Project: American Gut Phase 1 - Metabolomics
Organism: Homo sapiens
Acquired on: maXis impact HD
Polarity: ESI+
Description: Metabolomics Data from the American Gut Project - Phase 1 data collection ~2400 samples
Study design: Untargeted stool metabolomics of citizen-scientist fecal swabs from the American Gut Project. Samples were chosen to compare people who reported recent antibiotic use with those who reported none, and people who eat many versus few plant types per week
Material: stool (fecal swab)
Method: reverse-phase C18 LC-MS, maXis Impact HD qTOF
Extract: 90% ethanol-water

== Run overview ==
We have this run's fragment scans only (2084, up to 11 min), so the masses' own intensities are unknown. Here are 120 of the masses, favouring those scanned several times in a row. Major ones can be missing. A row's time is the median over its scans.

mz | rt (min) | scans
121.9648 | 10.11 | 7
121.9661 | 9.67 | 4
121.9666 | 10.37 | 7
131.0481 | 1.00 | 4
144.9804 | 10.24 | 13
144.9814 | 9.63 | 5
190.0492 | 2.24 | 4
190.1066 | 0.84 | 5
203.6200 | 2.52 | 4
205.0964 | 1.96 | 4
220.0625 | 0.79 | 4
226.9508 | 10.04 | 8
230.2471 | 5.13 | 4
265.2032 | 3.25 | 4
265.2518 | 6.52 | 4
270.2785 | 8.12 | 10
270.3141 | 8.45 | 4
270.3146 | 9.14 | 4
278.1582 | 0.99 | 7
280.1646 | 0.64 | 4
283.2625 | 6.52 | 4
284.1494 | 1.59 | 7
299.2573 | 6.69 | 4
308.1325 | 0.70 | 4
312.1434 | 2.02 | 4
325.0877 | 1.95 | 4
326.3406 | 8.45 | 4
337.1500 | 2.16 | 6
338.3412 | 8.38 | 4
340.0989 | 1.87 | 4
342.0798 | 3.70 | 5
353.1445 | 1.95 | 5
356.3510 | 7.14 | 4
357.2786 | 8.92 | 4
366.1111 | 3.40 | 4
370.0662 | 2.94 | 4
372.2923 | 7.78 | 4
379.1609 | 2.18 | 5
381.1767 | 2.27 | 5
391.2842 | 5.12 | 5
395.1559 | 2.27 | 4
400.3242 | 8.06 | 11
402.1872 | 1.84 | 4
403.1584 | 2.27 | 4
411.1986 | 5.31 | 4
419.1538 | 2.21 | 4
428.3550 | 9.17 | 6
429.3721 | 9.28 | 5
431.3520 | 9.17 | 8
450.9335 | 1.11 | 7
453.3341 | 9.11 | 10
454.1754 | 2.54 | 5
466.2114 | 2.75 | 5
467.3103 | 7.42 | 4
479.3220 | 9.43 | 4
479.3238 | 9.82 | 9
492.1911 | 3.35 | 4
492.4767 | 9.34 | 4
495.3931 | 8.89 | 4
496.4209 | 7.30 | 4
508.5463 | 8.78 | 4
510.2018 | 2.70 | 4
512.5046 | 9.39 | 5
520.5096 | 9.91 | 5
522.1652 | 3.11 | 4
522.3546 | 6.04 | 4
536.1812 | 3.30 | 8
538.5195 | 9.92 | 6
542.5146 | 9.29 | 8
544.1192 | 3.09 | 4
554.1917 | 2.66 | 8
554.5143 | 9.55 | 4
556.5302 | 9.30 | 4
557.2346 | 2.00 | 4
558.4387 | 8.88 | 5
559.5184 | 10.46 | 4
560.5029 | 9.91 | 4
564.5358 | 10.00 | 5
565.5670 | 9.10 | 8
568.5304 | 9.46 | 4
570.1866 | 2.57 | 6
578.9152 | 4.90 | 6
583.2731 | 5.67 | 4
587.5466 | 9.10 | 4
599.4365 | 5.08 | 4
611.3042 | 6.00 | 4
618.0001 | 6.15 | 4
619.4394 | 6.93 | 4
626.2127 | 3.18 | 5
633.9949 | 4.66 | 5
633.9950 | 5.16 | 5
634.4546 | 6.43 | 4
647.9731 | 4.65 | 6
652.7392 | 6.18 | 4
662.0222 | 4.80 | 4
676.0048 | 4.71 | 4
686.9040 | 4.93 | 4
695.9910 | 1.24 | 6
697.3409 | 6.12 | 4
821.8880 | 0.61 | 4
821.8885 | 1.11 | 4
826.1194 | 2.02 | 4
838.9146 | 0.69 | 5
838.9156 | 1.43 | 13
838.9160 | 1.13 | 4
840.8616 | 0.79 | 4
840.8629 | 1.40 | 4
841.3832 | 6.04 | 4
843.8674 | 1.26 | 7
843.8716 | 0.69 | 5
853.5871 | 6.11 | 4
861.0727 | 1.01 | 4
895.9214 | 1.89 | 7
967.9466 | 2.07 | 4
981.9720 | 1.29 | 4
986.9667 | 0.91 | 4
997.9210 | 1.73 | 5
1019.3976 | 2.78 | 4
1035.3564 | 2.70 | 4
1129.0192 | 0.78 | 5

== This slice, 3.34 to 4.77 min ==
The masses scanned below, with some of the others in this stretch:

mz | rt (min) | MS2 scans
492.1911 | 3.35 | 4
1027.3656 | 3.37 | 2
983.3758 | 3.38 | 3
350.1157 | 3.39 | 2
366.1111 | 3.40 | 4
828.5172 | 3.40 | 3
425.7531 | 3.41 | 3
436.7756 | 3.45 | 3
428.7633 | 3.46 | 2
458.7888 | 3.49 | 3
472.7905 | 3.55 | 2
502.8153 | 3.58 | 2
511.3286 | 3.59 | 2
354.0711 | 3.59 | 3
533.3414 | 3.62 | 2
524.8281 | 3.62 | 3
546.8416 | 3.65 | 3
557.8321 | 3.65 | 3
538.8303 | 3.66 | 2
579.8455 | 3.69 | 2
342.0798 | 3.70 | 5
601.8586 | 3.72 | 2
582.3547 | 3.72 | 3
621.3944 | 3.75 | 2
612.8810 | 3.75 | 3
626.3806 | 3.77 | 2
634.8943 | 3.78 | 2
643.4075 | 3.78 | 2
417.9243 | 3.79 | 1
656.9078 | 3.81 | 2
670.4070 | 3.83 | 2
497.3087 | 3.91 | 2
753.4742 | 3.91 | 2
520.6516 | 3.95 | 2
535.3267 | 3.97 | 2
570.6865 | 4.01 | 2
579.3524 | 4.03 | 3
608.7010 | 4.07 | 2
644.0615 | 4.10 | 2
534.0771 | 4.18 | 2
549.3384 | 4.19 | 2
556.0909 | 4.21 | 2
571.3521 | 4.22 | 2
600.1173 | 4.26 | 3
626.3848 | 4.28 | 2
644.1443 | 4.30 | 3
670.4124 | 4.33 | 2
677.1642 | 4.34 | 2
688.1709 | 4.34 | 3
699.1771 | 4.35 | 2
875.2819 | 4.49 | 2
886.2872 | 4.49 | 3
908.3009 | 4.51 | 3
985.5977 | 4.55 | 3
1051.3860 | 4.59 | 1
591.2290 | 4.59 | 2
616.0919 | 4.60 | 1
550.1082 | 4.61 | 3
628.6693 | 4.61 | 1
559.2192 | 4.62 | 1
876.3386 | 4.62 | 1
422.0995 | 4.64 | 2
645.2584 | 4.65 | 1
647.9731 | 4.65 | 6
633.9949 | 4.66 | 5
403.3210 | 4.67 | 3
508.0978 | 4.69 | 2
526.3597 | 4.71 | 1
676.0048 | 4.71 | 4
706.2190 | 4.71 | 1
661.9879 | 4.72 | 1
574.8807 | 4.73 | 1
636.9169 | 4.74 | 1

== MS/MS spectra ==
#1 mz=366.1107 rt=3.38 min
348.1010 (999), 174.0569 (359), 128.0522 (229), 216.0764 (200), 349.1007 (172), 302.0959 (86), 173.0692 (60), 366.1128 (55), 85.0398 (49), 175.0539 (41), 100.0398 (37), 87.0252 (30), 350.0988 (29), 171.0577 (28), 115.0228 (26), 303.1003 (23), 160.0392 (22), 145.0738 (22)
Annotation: Tentative composition C16H20N3O5S+.
Peaks: 366.1128 = precursor; 348.1010 = C16H18N3O4S+ (H2O lost); 302.0959 = C15H16N3O2S+ (CH2O2 + H2O lost); 216.0764 = C11H10N3O2+; 174.0569 = C7H12NO2S+; 173.0692 = C10H9N2O+; 128.0522 = C6H10NS+; 85.0398 = C3H5N2O+

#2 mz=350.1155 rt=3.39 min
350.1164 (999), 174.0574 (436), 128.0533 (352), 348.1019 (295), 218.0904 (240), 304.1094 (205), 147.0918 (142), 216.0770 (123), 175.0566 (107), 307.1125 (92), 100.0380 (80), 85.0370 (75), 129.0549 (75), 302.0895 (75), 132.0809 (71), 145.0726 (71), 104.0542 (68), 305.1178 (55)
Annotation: C16H20N3O4S+; most likely C16H19N3O4S as [M+H]+. No structure assigned. A better scan would help confirm this.
Peaks: 350.1164 = precursor; 305.1178 = C15H19N3O2S+•; 304.1094 = C15H18N3O2S+ (CH2O2 lost); 218.0904 = C11H12N3O2+; 216.0770 = C13H12O3+•; 175.0566 = C11H11S+; 174.0574 = C7H12NO2S+; 147.0918 = C9H11N2+; 132.0809 = C9H10N+; 100.0380 = C4H6NO2+

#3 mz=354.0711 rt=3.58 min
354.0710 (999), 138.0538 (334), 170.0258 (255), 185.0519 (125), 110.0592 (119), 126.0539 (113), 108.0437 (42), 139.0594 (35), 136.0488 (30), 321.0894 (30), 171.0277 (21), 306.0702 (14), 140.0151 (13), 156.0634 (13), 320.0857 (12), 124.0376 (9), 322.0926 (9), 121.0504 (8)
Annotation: Neutral formula C15H13F2N3O3S ([M+H]+); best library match 4'-O-Demethyl pantoprazole sulfide, SMILES COc1c(CSc2nc3ccc(OC(F)F)cc3[nH]2)[nH]ccc1=O.
Peaks: 354.0710 = precursor; 185.0519 = C8H7F2N2O+; 170.0258 = C7H8NO2S+; 138.0538 = C7H8NO2+; 126.0539 = C6H8NO2+; 110.0592 = C6H8NO+; 108.0437 = C6H6NO+

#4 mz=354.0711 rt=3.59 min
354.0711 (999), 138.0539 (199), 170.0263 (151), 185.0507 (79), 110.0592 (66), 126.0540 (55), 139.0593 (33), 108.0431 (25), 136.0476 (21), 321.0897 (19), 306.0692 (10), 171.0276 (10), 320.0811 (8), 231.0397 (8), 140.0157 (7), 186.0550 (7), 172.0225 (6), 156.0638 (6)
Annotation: Level 2: 4'-O-Demethyl pantoprazole sulfide | C15H13F2N3O3S | [M+H]+ | COc1c(CSc2nc3ccc(OC(F)F)cc3[nH]2)[nH]ccc1=O.
Peaks: 354.0711 = precursor; 320.0811 = C15H12F2N3O3+ (H2S lost); 231.0397 = C9H9F2N2OS+; 140.0157 = C6H6NOS+; 138.0539 = C7H8NO2+; 126.0540 = C6H8NO2+; 110.0592 = C6H8NO+; 108.0431 = C6H6NO+

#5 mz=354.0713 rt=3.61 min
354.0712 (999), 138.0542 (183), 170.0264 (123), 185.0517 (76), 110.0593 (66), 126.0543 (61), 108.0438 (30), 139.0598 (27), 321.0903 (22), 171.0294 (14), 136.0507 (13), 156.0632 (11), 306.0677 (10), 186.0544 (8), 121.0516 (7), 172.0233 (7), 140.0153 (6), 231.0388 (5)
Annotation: 4'-O-Demethyl pantoprazole sulfide, C15H13F2N3O3S, [M+H]+, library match (level 2). SMILES COc1c(CSc2nc3ccc(OC(F)F)cc3[nH]2)[nH]ccc1=O.
Peaks: 354.0712 = precursor; 321.0903 = C15H13F2N3O3+•; 306.0677 = C14H10F2N3O3+ (CH4S lost); 185.0517 = C8H7F2N2O+; 138.0542 = C7H8NO2+; 126.0543 = C6H8NO2+; 110.0593 = C6H8NO+; 108.0438 = C6H6NO+

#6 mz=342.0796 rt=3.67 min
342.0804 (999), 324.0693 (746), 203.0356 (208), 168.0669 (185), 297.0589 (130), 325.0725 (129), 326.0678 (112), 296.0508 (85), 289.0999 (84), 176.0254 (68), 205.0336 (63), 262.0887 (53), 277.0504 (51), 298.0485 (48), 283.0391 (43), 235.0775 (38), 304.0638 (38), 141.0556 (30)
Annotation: [M+H]+ of alpha-Hydroxymidazolam (C18H13ClFN3O); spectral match. OCc1ncc2n1-c1ccc(Cl)cc1C(c1ccccc1F)=NC2.
Peaks: 342.0804 = precursor; 324.0693 = C18H12ClFN3+ (H2O lost); 297.0589 = C17H11ClFN2+ (CH3NO lost); 296.0508 = C17H10ClFN2+•; 289.0999 = C18H12FN3+•; 277.0504 = C17H10ClN2+ (CH4FNO lost); 203.0356 = C11H8ClN2+; 168.0669 = C11H8N2+•

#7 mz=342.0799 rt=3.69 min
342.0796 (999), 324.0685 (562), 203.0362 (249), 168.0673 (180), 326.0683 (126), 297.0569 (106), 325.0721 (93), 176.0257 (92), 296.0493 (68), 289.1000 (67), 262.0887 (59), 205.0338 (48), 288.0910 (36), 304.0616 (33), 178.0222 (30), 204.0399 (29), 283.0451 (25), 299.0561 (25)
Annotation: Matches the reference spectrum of alpha-Hydroxymidazolam. Formula C18H13ClFN3O, ion [M+H]+, structure Fc1ccccc1C1=NCc2cnc(CO)n2-c2ccc(Cl)cc21. Regioisomers cannot be ruled out by MS2.
Peaks: 342.0796 = precursor; 324.0685 = C18H12ClFN3+ (H2O lost); 297.0569 = C17H11ClFN2+ (CH3NO lost); 296.0493 = C17H10ClFN2+•; 289.1000 = C18H12FN3+•; 288.0910 = C18H11FN3+; 262.0887 = C17H11FN2+•; 168.0673 = C11H8N2+•

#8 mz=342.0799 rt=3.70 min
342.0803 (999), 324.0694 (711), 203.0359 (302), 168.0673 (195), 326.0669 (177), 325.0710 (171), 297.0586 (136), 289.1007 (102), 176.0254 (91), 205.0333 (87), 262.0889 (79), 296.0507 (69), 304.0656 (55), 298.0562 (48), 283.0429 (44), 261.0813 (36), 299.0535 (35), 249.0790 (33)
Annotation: [M+H]+ of alpha-Hydroxymidazolam (C18H13ClFN3O); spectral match. c1(F)ccccc1C1=NCc2cnc(CO)n2-c2ccc(Cl)cc21 Isomers are not excluded.
Peaks: 342.0803 = precursor; 324.0694 = C18H12ClFN3+ (H2O lost); 297.0586 = C17H11ClFN2+ (CH3NO lost); 289.1007 = C18H12FN3+•; 283.0429 = C16H9ClFN2+ (C2H5NO lost); 262.0889 = C17H11FN2+•; 261.0813 = C17H10FN2+ (CH4ClNO lost); 168.0673 = C11H8N2+•

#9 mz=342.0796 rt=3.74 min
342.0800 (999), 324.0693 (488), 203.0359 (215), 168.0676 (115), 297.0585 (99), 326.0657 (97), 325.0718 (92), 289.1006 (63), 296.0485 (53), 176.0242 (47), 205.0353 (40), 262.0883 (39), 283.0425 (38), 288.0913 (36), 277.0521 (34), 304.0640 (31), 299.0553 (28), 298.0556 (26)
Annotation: [M+H]+, C18H13ClFN3O, OCc1ncc2n1-c1ccc(Cl)cc1C(c1ccccc1F)=NC2, alpha-Hydroxymidazolam [level 2] No standard was run, so an isomer is possible.
Peaks: 342.0800 = precursor; 324.0693 = C18H12ClFN3+ (H2O lost); 304.0640 = C15H12ClFN3O+ (C3H2 lost); 297.0585 = C17H11ClFN2+ (CH3NO lost); 296.0485 = C17H10ClFN2+•; 289.1006 = C18H12FN3+•; 288.0913 = C18H11FN3+; 283.0425 = C16H9ClFN2+ (C2H5NO lost)

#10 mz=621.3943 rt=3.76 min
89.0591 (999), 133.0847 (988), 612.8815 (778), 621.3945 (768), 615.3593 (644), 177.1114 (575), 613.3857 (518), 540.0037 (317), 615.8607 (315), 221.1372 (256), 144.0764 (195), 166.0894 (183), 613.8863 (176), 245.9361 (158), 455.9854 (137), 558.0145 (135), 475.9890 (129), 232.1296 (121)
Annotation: By mass alone: 89.0591 C4H9O2+. Commonly read as 89.0591 (polyethylene glycol unit), though other structures fit.

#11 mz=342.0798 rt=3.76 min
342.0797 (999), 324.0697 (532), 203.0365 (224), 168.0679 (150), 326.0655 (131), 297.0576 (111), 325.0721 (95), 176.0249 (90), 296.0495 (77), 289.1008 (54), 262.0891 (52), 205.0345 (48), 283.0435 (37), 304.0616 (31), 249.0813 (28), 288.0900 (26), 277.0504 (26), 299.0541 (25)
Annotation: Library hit: alpha-Hydroxymidazolam; C18H13ClFN3O; [M+H]+; OCc1ncc2n1-c1ccc(Cl)cc1C(c1ccccc1F)=NC2. Isomers are not excluded.
Peaks: 342.0797 = precursor; 324.0697 = C18H12ClFN3+ (H2O lost); 297.0576 = C17H11ClFN2+ (CH3NO lost); 296.0495 = C17H10ClFN2+•; 289.1008 = C18H12FN3+•; 288.0900 = C18H11FN3+; 283.0435 = C16H9ClFN2+ (C2H5NO lost); 277.0504 = C17H10ClN2+ (CH4FNO lost); 249.0813 = C16H10FN2+ (C2H4ClNO lost)

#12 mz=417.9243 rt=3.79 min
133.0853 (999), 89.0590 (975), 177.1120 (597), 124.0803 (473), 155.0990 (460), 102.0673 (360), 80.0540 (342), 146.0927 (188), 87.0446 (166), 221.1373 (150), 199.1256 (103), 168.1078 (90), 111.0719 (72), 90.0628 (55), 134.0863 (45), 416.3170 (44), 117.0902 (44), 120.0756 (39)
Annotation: By mass alone: 89.0590 C4H9O2+, 87.0446 C4H7O2+. Commonly read as 89.0590 (polyethylene glycol unit), though other structures fit.

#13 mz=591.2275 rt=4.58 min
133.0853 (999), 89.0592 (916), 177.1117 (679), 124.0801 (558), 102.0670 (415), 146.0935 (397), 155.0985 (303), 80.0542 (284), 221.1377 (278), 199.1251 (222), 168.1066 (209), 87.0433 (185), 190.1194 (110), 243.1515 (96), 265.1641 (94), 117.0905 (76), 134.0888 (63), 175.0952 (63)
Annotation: By mass alone: 89.0592 C4H9O2+, 87.0433 C4H7O2+. Commonly read as 89.0592 (polyethylene glycol unit), though other structures fit.

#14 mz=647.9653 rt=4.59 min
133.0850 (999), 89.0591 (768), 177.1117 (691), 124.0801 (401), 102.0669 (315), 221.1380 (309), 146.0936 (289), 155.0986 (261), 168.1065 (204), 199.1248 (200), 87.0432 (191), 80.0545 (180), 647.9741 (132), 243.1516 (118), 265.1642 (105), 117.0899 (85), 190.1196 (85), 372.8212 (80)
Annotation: By mass alone: 89.0591 C4H9O2+, 87.0432 C4H7O2+. Commonly read as 89.0591 (polyethylene glycol unit), though other structures fit.

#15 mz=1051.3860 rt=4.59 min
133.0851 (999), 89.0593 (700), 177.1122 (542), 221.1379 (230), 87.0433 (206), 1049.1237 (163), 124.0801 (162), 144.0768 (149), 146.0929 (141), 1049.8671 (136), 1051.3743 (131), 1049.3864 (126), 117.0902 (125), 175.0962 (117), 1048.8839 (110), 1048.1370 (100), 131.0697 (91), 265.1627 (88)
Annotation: By mass alone: 89.0593 C4H9O2+, 87.0433 C4H7O2+. Commonly read as 89.0593 (polyethylene glycol unit), though other structures fit.

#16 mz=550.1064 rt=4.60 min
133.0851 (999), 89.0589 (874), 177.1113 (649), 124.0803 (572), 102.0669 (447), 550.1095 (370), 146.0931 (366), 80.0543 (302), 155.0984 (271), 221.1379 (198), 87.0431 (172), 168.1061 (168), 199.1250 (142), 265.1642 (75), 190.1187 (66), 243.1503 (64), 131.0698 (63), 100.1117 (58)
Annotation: By mass alone: 131.0698 C6H11O3+, 100.1117 C6H14N+, 89.0589 C4H9O2+, 87.0431 C4H7O2+. Commonly read as 89.0589 (polyethylene glycol unit), though other structures fit.

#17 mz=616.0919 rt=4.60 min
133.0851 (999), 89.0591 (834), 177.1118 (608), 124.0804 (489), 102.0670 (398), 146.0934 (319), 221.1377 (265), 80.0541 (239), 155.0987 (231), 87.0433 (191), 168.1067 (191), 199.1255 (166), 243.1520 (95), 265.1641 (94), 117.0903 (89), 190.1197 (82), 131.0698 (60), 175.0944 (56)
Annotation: By mass alone: 131.0698 C6H11O3+, 89.0591 C4H9O2+, 87.0433 C4H7O2+. Commonly read as 89.0591 (polyethylene glycol unit), though other structures fit.

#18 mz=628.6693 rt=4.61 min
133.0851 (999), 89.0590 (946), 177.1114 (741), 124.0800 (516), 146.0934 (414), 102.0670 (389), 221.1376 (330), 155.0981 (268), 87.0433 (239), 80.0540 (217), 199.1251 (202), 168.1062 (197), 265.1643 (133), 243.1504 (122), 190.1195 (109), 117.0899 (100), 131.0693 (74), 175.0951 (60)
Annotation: By mass alone: 89.0590 C4H9O2+, 87.0433 C4H7O2+. Commonly read as 89.0590 (polyethylene glycol unit), though other structures fit.

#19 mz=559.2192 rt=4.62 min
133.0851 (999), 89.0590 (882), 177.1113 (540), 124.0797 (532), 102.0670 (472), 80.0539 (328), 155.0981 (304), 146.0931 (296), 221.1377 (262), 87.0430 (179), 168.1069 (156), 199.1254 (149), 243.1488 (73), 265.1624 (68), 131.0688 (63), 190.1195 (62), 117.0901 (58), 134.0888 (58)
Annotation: By mass alone: 89.0590 C4H9O2+, 87.0430 C4H7O2+. Commonly read as 89.0590 (polyethylene glycol unit), though other structures fit.

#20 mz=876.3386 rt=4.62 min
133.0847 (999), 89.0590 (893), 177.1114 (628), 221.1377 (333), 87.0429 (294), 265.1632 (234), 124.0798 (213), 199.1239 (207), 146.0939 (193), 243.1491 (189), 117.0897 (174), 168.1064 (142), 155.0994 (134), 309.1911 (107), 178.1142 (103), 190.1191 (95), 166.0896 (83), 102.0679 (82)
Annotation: By mass alone: 89.0590 C4H9O2+, 87.0429 C4H7O2+. Commonly read as 89.0590 (polyethylene glycol unit), though other structures fit.

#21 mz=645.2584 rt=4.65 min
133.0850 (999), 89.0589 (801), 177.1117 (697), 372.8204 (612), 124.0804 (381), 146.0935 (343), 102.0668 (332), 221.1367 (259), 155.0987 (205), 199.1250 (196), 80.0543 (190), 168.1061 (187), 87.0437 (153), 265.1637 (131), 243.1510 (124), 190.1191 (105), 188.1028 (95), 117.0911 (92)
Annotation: By mass alone: 117.0911 C6H13O2+, 89.0589 C4H9O2+, 87.0437 C4H7O2+. Commonly read as 89.0589 (polyethylene glycol unit), though other structures fit.

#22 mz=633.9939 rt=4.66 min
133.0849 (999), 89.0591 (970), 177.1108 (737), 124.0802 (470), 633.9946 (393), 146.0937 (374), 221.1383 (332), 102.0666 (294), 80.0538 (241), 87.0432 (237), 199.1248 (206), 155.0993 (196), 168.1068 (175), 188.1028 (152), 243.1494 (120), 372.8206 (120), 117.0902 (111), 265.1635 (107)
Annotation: By mass alone: 89.0591 C4H9O2+, 87.0432 C4H7O2+. Commonly read as 89.0591 (polyethylene glycol unit), though other structures fit.

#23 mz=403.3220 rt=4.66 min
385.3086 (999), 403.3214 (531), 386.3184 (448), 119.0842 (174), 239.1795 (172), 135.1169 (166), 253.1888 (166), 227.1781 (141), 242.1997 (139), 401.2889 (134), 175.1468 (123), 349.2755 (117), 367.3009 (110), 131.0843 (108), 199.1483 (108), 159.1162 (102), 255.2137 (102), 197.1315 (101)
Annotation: Composition C26H43O3+; not identified further.
Peaks: 403.3214 = precursor; 385.3086 = C26H41O2+ (H2O lost); 227.1781 = C17H23+; 199.1483 = C15H19+; 197.1315 = C15H17+; 175.1468 = C13H19+; 159.1162 = C12H15+; 135.1169 = C10H15+; 131.0843 = C10H11+; 119.0842 = C9H11+

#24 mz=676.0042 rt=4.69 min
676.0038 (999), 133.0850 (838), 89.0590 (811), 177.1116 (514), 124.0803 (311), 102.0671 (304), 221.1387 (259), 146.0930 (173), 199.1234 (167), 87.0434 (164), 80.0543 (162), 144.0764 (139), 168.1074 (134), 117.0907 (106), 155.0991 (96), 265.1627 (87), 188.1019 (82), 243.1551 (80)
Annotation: By mass alone: 117.0907 C6H13O2+, 89.0590 C4H9O2+, 87.0434 C4H7O2+. Commonly read as 89.0590 (polyethylene glycol unit), though other structures fit.

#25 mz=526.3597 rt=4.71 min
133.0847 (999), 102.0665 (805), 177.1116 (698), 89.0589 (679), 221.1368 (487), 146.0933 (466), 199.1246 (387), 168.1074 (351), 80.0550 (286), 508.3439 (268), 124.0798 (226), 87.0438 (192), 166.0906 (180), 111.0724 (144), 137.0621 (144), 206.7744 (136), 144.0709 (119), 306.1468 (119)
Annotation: Tentative composition C29H52NO5S+. A better scan would help confirm this.
Possible structures for C29H51NO5S [M+H]+ (probability): CCC1C(O)C2C3CCC(C(C)CCC(=O)NS(=O)(=O)C(C)C)C3(C)CCC2C2(C)CCC(O)CC12: 0.14; CC(C)C(CS(=O)(=O)O)NC(=O)CCC(C)C1CCC2C3CCC4CC(O)CCC4(C)C3CCC12C: 0.04; something else: 0.82
Peaks: 508.3439 = C29H50NO4S+ (H2O lost); 137.0621 = C5H13O2S+; 87.0438 = C4H7O2+

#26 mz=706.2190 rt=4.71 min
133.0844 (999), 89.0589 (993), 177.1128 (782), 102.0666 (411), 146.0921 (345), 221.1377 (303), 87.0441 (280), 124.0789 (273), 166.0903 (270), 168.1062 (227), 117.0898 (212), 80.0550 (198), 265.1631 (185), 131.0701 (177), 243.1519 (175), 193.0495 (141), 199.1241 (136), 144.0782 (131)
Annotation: By mass alone: 131.0701 C6H11O3+, 89.0589 C4H9O2+, 87.0441 C4H7O2+. Commonly read as 89.0589 (polyethylene glycol unit), though other structures fit.

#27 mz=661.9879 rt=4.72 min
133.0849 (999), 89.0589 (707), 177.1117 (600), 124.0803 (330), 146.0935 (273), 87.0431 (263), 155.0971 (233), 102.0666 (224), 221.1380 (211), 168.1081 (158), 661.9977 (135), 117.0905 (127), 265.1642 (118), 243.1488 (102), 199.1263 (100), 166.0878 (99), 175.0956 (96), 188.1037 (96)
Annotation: By mass alone: 89.0589 C4H9O2+, 87.0431 C4H7O2+. Commonly read as 89.0589 (polyethylene glycol unit), though other structures fit.

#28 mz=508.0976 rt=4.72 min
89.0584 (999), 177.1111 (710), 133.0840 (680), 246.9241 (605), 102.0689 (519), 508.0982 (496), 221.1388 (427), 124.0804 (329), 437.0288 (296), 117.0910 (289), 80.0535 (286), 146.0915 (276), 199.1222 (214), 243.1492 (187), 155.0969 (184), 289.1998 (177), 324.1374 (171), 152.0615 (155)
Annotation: By mass alone: 146.0915 C5H12N3O2+, 117.0910 C6H13O2+, 89.0584 C4H9O2+. Commonly read as 89.0584 (polyethylene glycol unit), though other structures fit.

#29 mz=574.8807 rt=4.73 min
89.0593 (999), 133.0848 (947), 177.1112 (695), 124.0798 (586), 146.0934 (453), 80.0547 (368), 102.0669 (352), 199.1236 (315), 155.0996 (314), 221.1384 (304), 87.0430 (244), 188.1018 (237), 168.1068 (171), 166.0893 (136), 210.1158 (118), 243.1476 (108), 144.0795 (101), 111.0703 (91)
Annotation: By mass alone: 144.0795 C10H10N+, 89.0593 C4H9O2+, 87.0430 C4H7O2+. Commonly read as 89.0593 (polyethylene glycol unit), though other structures fit.

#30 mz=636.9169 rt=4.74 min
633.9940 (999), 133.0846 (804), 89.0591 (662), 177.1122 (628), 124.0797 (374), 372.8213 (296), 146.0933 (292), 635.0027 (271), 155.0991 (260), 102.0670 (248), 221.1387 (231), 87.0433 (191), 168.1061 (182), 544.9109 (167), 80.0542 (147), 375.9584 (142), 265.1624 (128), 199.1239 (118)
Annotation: By mass alone: 89.0591 C4H9O2+, 87.0433 C4H7O2+. Commonly read as 89.0591 (polyethylene glycol unit), though other structures fit.

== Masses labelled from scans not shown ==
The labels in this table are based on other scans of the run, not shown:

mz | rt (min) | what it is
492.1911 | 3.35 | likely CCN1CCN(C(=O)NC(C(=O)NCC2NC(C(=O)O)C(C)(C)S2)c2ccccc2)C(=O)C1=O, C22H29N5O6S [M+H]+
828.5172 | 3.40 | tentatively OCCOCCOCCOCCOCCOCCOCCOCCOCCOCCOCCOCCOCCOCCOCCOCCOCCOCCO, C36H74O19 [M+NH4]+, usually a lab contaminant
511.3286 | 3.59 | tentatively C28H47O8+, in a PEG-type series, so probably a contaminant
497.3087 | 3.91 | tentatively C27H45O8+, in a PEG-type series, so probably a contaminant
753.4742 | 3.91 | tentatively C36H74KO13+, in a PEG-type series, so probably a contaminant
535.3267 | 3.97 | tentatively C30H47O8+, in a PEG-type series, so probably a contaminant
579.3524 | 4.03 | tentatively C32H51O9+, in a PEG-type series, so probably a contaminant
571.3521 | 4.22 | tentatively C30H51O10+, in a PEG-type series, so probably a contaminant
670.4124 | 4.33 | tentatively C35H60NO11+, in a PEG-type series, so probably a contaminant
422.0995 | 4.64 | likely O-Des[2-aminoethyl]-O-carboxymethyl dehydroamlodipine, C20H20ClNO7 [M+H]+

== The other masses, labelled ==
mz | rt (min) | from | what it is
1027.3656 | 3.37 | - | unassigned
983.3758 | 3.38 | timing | probably [2M+H]+ of the molecule that gives 492.1911 (C22H29N5O6S)
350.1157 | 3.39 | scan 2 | probably C16H19N3O4S [M+H]+
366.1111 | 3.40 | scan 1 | tentatively C16H20N3O5S+
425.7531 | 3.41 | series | probably an ethoxylated polymer, in a series with steps of C2H4O
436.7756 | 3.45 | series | probably an ethoxylated polymer, in a series with steps of C2H4O
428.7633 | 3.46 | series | probably an ethoxylated polymer, in a series with steps of C2H4O
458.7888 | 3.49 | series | probably an ethoxylated polymer, in a series with steps of C2H4O
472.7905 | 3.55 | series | probably an ethoxylated polymer, in a series with steps of C2H4O
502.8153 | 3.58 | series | probably an ethoxylated polymer, in a series with steps of C2H4O
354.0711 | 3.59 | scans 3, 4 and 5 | putatively 4'-O-Demethyl pantoprazole sulfide, C15H13F2N3O3S [M+H]+
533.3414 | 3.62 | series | probably an ethoxylated polymer, in a series with steps of C2H4O
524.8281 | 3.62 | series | probably an ethoxylated polymer, in a series with steps of C2H4O
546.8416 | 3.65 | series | probably an ethoxylated polymer, in a series with steps of C2H4O
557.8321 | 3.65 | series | probably an ethoxylated polymer, in a series with steps of C2H4O
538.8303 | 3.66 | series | probably an ethoxylated polymer, in a series with steps of C2H4O
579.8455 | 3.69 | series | probably an ethoxylated polymer, in a series with steps of C2H4O
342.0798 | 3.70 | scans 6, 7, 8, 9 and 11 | putatively alpha-Hydroxymidazolam, C18H13ClFN3O [M+H]+
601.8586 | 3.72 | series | probably an ethoxylated polymer, in a series with steps of C2H4O
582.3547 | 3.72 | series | probably an ethoxylated polymer, in a series with steps of C2H4O
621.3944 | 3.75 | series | probably an ethoxylated polymer, in a series with steps of C2H4O
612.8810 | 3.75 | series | probably an ethoxylated polymer, in a series with steps of C2H4O
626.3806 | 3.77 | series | probably an ethoxylated polymer, in a series with steps of C2H4O
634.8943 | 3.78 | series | probably an ethoxylated polymer, in a series with steps of C2H4O
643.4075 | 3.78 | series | probably an ethoxylated polymer, in a series with steps of C2H4O
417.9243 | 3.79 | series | probably an ethoxylated polymer, in a series with steps of C2H4O
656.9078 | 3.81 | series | probably an ethoxylated polymer, in a series with steps of C2H4O
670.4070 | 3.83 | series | probably an ethoxylated polymer, in a series with steps of C2H4O
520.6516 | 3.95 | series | probably an ethoxylated polymer, in a series with steps of C2H4O
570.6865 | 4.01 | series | probably an ethoxylated polymer, in a series with steps of C2H4O
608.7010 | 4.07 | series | probably an ethoxylated polymer, in a series with steps of C2H4O
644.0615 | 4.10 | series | probably an ethoxylated polymer, in a series with steps of C2H4O
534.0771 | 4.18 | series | probably an ethoxylated polymer, in a series with steps of C2H4O
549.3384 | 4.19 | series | probably an ethoxylated polymer, in a series with steps of C2H4O
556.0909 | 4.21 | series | probably an ethoxylated polymer, in a series with steps of C2H4O
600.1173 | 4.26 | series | probably an ethoxylated polymer, in a series with steps of C2H4O
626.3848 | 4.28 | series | probably an ethoxylated polymer, in a series with steps of C2H4O
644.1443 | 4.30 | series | probably an ethoxylated polymer, in a series with steps of C2H4O
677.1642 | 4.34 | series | probably an ethoxylated polymer, in a series with steps of C2H4O
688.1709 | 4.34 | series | probably an ethoxylated polymer, in a series with steps of C2H4O
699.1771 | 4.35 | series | probably an ethoxylated polymer, in a series with steps of C2H4O
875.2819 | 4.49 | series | probably an ethoxylated polymer, in a series with steps of C2H4O
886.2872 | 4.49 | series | probably an ethoxylated polymer, in a series with steps of C2H4O
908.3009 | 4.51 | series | probably an ethoxylated polymer, in a series with steps of C2H4O
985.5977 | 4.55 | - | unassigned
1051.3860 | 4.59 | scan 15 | unassigned
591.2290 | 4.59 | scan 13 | unassigned
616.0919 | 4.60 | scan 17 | unassigned
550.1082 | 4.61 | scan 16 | unassigned
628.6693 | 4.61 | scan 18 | unassigned
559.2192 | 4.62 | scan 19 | unassigned
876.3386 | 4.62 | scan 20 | unassigned
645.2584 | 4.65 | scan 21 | unassigned
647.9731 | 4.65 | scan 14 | unassigned
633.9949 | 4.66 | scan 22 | unassigned
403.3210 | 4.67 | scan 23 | C26H43O3+
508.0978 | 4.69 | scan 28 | unassigned
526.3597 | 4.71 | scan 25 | tentatively C29H52NO5S+
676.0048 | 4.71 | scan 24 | unassigned
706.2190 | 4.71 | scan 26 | unassigned
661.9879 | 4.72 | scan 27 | unassigned
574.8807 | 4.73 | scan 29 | unassigned
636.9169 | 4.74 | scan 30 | unassigned

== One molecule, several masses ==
- At 3.35 min, 2 masses probably come from one molecule, likely CCN1CCN(C(=O)NC(C(=O)NCC2NC(C(=O)O)C(C)(C)S2)c2ccccc2)C(=O)C1=O (C22H29N5O6S): 492.1911 [M+H]+ and 983.3758 [2M+H]+.